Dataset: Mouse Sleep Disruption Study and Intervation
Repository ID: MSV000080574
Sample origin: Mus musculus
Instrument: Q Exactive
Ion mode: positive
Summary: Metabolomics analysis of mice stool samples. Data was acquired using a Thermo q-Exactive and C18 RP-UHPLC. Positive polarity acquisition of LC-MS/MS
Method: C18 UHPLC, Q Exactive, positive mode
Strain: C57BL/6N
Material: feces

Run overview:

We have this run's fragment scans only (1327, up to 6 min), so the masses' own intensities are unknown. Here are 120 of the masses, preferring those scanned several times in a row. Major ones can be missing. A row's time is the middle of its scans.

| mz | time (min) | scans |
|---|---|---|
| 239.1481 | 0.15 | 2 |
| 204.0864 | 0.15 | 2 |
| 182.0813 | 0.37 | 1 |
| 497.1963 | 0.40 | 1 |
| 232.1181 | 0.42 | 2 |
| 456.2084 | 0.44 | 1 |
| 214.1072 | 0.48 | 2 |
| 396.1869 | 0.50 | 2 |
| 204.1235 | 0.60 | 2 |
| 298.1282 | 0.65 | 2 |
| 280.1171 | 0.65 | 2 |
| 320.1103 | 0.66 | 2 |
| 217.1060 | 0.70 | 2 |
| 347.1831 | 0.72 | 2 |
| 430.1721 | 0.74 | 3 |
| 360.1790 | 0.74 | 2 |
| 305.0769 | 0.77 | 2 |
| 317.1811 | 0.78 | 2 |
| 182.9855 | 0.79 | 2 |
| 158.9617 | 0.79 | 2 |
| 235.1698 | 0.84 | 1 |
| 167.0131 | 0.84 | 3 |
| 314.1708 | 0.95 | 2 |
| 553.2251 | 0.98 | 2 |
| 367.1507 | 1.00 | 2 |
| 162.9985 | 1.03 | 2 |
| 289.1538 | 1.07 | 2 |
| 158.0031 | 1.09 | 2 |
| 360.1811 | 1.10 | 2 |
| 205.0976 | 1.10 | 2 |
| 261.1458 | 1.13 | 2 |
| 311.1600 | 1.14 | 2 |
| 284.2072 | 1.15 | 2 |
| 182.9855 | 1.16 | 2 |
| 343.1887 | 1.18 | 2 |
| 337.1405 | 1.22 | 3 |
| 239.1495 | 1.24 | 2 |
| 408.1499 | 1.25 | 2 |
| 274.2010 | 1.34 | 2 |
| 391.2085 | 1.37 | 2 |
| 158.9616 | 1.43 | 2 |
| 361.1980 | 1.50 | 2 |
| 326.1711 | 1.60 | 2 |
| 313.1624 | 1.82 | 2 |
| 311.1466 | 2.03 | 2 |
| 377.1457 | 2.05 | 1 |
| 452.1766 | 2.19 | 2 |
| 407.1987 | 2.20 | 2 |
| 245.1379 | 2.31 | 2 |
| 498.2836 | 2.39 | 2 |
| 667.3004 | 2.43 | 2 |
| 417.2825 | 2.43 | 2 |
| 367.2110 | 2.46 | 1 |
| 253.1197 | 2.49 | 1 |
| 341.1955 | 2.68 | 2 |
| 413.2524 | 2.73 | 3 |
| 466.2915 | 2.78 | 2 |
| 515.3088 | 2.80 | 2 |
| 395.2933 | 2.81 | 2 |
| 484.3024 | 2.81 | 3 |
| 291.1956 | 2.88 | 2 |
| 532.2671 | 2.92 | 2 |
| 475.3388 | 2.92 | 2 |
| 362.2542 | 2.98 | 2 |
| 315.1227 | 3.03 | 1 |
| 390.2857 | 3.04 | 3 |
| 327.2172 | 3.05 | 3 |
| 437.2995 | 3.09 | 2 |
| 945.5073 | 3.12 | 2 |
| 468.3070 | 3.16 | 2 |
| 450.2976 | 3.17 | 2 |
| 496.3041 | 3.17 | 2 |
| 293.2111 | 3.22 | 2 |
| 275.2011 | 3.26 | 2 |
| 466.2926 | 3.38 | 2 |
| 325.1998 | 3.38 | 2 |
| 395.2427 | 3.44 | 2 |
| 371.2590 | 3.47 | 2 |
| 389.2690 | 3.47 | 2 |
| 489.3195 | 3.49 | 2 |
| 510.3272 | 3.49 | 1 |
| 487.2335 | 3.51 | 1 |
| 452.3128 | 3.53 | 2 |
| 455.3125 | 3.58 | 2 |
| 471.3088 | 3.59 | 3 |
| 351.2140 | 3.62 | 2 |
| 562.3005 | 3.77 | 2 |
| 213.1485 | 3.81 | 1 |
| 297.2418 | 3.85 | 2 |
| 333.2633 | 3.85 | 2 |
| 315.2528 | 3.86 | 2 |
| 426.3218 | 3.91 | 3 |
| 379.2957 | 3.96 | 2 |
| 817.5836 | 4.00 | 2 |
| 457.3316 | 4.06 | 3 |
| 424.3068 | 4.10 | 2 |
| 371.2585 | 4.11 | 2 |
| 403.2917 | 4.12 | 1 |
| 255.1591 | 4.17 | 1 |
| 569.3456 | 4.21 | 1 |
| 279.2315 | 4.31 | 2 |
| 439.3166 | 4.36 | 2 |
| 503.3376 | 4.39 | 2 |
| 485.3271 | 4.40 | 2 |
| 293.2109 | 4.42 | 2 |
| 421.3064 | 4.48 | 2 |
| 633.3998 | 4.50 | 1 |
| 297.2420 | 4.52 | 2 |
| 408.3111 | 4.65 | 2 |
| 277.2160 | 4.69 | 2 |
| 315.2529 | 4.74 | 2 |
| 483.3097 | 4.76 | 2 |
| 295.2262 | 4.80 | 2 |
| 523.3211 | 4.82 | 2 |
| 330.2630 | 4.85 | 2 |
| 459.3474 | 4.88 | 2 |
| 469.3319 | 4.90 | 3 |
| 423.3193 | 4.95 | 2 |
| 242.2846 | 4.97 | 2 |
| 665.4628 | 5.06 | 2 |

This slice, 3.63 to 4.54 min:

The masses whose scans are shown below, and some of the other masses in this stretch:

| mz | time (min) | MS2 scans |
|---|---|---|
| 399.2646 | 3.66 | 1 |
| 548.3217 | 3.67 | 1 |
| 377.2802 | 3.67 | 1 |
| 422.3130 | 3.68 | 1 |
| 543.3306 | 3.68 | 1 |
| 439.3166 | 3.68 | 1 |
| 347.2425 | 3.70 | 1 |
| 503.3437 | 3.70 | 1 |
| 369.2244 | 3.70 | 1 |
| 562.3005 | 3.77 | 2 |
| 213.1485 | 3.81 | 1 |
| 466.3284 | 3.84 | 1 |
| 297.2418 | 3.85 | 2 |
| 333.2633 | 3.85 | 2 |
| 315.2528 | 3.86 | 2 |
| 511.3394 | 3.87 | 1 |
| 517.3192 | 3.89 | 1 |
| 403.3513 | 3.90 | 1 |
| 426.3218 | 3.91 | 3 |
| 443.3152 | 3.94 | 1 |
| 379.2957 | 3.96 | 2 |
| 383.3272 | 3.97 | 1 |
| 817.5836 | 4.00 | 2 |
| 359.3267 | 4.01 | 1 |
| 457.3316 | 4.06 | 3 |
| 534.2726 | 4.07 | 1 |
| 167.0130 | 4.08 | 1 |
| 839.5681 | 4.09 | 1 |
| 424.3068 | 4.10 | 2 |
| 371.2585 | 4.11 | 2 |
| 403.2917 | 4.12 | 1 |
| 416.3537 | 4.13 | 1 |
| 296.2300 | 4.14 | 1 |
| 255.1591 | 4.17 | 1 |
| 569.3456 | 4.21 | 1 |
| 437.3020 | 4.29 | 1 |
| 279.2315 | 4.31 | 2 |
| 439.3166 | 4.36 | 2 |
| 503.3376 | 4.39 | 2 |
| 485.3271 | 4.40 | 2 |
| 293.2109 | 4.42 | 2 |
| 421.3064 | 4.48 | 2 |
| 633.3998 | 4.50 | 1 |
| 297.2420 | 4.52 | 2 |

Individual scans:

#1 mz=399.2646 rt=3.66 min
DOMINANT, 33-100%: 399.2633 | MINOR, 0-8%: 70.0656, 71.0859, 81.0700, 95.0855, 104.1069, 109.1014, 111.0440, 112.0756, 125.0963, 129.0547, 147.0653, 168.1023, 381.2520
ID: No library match. Formula candidates: C24H35N2O3+, score 0.74. If right, neutral C24H34N2O3, [M+H]+. Assuming C24H35N2O3+: fragment formulas: 381.2520 C24H33N2O2+, 168.1023 C9H14NO2+, 129.0547 C6H9O3+, 125.0963 C8H13O+, 112.0756 C6H10NO+, 111.0440 C6H7O2+, 109.1014 C8H13+, 104.1069 C5H14NO+, 95.0855 C7H11+, 81.0700 C6H9+, 71.0859 C5H11+, 70.0656 C4H8N+.

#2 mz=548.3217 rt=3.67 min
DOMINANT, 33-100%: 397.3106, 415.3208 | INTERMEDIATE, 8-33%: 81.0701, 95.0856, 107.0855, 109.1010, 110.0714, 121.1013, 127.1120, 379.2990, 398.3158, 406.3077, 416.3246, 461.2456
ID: Ion C27H50NO8S+, likely [M+NH4]+ of C27H46O8S; structure open.

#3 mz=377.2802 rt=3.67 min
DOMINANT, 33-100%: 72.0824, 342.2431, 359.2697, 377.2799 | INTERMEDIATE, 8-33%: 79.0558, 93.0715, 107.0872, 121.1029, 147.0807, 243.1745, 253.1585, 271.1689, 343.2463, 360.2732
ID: Best ion formula, uncertain: C22H37N2O3+. This scan alone may not settle the call.

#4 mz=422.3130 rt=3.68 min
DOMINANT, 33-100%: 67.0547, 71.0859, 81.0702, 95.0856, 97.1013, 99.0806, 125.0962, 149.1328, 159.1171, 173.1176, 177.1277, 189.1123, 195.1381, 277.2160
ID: Probably MG 18:1;O3, C21H40O7, as [M+NH4]+.
Peaks: m/z 67.0547 C5H7+; m/z 71.0859 C5H11+; m/z 81.0702 C6H9+; m/z 95.0856 C7H11+; m/z 97.1013 C7H13+; m/z 99.0806 C6H11O+; m/z 125.0962 C8H13O+; m/z 149.1328 C11H17+; m/z 159.1171 C12H15+; m/z 173.1176 C9H17O3+; m/z 177.1277 C12H17O+; m/z 189.1123 C9H17O4+; m/z 195.1381 C12H19O2+; m/z 277.2160 C18H29O2+

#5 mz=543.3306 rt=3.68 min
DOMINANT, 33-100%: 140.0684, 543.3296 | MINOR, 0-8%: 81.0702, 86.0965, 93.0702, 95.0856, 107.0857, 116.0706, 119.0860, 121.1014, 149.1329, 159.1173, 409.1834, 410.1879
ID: Composition C30H48NaO7+; not identified further. Another ion of the same compound would help confirm this.

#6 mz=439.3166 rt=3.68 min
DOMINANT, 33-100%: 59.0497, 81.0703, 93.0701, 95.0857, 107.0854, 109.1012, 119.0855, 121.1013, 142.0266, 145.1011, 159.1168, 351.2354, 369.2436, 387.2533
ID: Best ion formula, uncertain: C24H43N2O5+. Another ion of the same compound would help confirm this.
Peaks: m/z 59.0497 C3H7O+; m/z 81.0703 C6H9+; m/z 93.0701 C7H9+; m/z 95.0857 C7H11+; m/z 107.0854 C8H11+; m/z 109.1012 C8H13+; m/z 119.0855 C9H11+; m/z 142.0266 C6H6O4+•; m/z 145.1011 C11H13+; m/z 159.1168 C12H15+

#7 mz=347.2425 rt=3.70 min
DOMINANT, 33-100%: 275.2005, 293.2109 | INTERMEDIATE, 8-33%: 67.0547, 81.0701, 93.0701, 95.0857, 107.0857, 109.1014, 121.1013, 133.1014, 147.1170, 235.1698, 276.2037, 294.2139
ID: Ion C18H35O6+, likely [M+H]+ of C18H34O6; structure open. Likely class: Fatty Acyls.
Peaks: m/z 67.0547 C5H7+; m/z 81.0701 C6H9+; m/z 93.0701 C7H9+; m/z 95.0857 C7H11+; m/z 107.0857 C8H11+; m/z 109.1014 C8H13+; m/z 133.1014 C10H13+; m/z 147.1170 C11H15+; m/z 235.1698 C15H23O2+; m/z 275.2005 C18H27O2+; m/z 293.2109 C18H29O3+

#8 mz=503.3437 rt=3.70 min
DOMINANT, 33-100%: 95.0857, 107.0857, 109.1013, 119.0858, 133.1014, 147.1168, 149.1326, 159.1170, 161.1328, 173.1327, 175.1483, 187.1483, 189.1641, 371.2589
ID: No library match. No formula scored well. By mass alone: 173.1327 C13H17+, 161.1328 C12H17+, 159.1170 C12H15+, 149.1326 C11H17+, 147.1168 C11H15+, 133.1014 C10H13+, 119.0858 C9H11+, 109.1013 C8H13+, 107.0857 C8H11+, 95.0857 C7H11+.

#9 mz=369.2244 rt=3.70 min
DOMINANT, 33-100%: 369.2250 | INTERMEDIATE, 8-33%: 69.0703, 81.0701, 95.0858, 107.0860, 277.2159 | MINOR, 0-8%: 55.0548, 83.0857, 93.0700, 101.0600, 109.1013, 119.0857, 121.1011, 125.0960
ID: Elutes with scan 7, and together they fit one molecule, C18H34O6, as [M+H]+ there and [M+Na]+ here. The ion is then C18H34NaO6+.
Peaks: m/z 55.0548 C4H7+; m/z 69.0703 C5H9+; m/z 81.0701 C6H9+; m/z 83.0857 C6H11+; m/z 93.0700 C7H9+; m/z 95.0858 C7H11+; m/z 101.0600 C5H9O2+; m/z 107.0860 C8H11+; m/z 109.1013 C8H13+; m/z 119.0857 C9H11+; m/z 125.0960 C8H13O+; m/z 369.2250 precursor

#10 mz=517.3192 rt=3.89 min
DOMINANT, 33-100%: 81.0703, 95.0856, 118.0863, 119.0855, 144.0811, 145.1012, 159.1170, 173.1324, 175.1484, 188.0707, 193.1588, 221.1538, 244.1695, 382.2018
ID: Best ion formula, uncertain: C30H45O7+. This scan alone may not settle the call.
Peaks: m/z 81.0703 C6H9+; m/z 95.0856 C7H11+; m/z 119.0855 C9H11+; m/z 145.1012 C11H13+; m/z 159.1170 C12H15+; m/z 173.1324 C13H17+; m/z 175.1484 C13H19+; m/z 193.1588 C13H21O+; m/z 221.1538 C14H21O2+; m/z 382.2018 C20H30O7+•

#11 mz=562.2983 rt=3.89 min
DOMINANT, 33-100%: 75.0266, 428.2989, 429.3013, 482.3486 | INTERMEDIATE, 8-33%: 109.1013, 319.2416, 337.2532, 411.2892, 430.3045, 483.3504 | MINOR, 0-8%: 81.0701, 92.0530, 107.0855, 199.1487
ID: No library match. No formula scored well. By mass alone: 109.1013 C8H13+, 107.0855 C8H11+, 81.0701 C6H9+.

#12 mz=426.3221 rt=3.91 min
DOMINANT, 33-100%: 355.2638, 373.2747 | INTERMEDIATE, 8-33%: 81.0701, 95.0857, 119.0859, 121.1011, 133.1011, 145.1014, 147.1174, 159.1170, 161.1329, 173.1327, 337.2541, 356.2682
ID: Likely Muricholic acid, CC(CCC(=O)O)C1CCC2C3C(O)C(O)C4CC(O)CCC4(C)C3CCC12C (C24H40O5, [M+NH4]+). Likely class: Steroids and steroid derivatives.
Peaks: m/z 81.0701 C6H9+; m/z 95.0857 C7H11+; m/z 119.0859 C9H11+; m/z 133.1011 C10H13+; m/z 145.1014 C11H13+; m/z 147.1174 C11H15+; m/z 159.1170 C12H15+; m/z 161.1329 C12H17+; m/z 173.1327 C13H17+; m/z 337.2541 C24H33O+; m/z 355.2638 C24H35O2+; m/z 373.2747 C24H37O3+
Candidates for C24H40O5 [M+NH4]+, with the chance of each: Muricholic acid, CC(CCC(=O)O)C1CCC2C3C(O)C(O)C4CC(O)CCC4(C)C3CCC12C 0.72; CC(CCC(=O)O)C1CCC2C3C(O)CC4CC(O)CCC4(C)C3C(O)CC12C 0.05; not listed 0.23

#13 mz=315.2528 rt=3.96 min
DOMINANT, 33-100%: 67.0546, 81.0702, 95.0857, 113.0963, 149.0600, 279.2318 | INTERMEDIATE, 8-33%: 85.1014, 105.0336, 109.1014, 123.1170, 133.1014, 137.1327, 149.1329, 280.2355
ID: Ion C18H35O4+, likely [M+H]+ of C18H34O4; structure open.
Peaks: m/z 67.0546 C5H7+; m/z 81.0702 C6H9+; m/z 85.1014 C6H13+; m/z 95.0857 C7H11+; m/z 105.0336 C7H5O+; m/z 109.1014 C8H13+; m/z 113.0963 C7H13O+; m/z 123.1170 C9H15+; m/z 133.1014 C10H13+; m/z 137.1327 C10H17+; m/z 149.1329 C11H17+; m/z 279.2318 C18H31O2+

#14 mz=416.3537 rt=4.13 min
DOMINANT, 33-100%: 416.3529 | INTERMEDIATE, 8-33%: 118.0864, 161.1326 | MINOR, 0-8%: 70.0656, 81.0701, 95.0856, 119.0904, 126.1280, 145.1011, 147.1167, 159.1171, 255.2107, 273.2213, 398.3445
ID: Likely Tomatidine, CC1CCC2(NC1)OC1CC3C4CCC5CC(O)CCC5(C)C4CCC3(C)C1C2C (C27H45NO2, [M+H]+).
Peaks: m/z 70.0656 C4H8N+; m/z 81.0701 C6H9+; m/z 95.0856 C7H11+; m/z 118.0864 C5H12NO2+; m/z 126.1280 C8H16N+; m/z 145.1011 C11H13+; m/z 147.1167 C11H15+; m/z 159.1171 C12H15+; m/z 161.1326 C12H17+; m/z 255.2107 C19H27+; m/z 273.2213 C19H29O+; m/z 398.3445 C27H44NO+; m/z 416.3529 precursor
Candidates for C27H45NO2 [M+H]+, with the chance of each: Tomatidine, CC1CCC2(NC1)OC1CC3C4CCC5CC(O)CCC5(C)C4CCC3(C)C1C2C 0.79; not listed 0.21

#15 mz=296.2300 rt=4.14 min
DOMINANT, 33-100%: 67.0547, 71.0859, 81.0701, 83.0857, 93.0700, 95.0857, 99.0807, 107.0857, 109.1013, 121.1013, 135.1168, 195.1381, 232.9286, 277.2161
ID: Tentatively the lipid FA 18:3;O (C18H30O3, [M+H]+). What was isolated is the M+1 isotope of that ion.

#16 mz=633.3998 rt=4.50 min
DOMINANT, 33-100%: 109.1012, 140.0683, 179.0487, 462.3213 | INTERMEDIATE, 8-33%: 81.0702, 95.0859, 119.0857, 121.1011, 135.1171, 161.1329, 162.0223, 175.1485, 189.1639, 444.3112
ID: Best ion formula, uncertain: C36H57O9+. This scan alone may not settle the call.
Peaks: m/z 81.0702 C6H9+; m/z 95.0859 C7H11+; m/z 109.1012 C8H13+; m/z 119.0857 C9H11+; m/z 135.1171 C10H15+; m/z 161.1329 C12H17+; m/z 175.1485 C13H19+; m/z 179.0487 C13H7O+; m/z 189.1639 C14H21+

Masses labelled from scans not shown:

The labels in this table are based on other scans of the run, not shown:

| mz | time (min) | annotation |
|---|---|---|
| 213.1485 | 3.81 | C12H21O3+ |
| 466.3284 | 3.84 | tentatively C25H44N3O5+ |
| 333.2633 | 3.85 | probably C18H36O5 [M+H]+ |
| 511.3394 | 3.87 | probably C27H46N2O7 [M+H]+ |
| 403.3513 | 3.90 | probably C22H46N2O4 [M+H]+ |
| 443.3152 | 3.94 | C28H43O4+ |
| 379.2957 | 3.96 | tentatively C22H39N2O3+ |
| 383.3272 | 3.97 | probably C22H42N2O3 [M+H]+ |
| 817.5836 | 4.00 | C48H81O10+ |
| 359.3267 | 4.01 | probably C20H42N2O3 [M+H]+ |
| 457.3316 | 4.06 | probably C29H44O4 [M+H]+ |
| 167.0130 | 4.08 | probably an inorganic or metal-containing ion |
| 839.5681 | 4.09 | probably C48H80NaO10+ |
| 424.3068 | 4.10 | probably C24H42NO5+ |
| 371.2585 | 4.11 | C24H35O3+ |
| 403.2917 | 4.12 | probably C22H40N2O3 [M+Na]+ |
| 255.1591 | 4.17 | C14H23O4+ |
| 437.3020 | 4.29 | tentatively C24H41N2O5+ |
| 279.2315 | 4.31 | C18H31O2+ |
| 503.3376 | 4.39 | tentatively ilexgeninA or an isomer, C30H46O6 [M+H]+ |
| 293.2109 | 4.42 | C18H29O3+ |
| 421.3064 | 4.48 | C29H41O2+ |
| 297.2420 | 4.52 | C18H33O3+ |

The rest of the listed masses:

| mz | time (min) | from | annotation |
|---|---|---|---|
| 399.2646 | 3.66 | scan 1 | not assigned |
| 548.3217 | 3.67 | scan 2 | probably C27H46O8S [M+NH4]+ |
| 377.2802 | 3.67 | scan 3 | tentatively C22H37N2O3+ |
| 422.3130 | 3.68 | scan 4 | likely MG 18:1;O3, C21H40O7 [M+NH4]+ |
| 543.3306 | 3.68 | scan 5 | probably C30H48NaO7+ |
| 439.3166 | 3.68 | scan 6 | tentatively C24H43N2O5+ |
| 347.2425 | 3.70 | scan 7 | probably C18H34O6 [M+H]+ |
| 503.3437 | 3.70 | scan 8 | not assigned |
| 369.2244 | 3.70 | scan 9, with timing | probably [M+Na]+ of the molecule that gives 347.2425 (C18H34O6) |
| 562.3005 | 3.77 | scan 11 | not assigned |
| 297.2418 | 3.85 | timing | probably [M+H-2H2O]+ of the molecule that gives 333.2633 (C18H36O5) |
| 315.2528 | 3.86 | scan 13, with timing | probably [M+H-H2O]+ of the molecule that gives 333.2633 (C18H36O5) |
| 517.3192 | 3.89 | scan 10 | tentatively C30H45O7+ |
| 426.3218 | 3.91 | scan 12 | likely Muricholic acid, C24H40O5 [M+NH4]+ |
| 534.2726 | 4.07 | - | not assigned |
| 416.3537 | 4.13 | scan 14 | likely Tomatidine, C27H45NO2 [M+H]+ |
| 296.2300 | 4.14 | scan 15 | perhaps an isotope peak of C18H31O3+ |
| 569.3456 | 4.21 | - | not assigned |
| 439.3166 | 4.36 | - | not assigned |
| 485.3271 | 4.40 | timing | probably [M+H-H2O]+ of the molecule that gives 503.3376 (tentatively ilexgeninA or an isomer) |
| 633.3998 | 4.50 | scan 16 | tentatively C36H57O9+ |

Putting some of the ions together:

- At 3.70 min, 2 masses probably come from one molecule, C18H34O6: 347.2425 [M+H]+ and 369.2244 [M+Na]+.
- At 3.85 min, 3 masses probably come from one molecule, C18H36O5: 333.2633 [M+H]+, 315.2528 [M+H-H2O]+ and 297.2418 [M+H-2H2O]+.
- At 4.39 min, 2 masses probably come from one molecule, tentatively ilexgeninA or an isomer (C30H46O6): 503.3376 [M+H]+ and 485.3271 [M+H-H2O]+.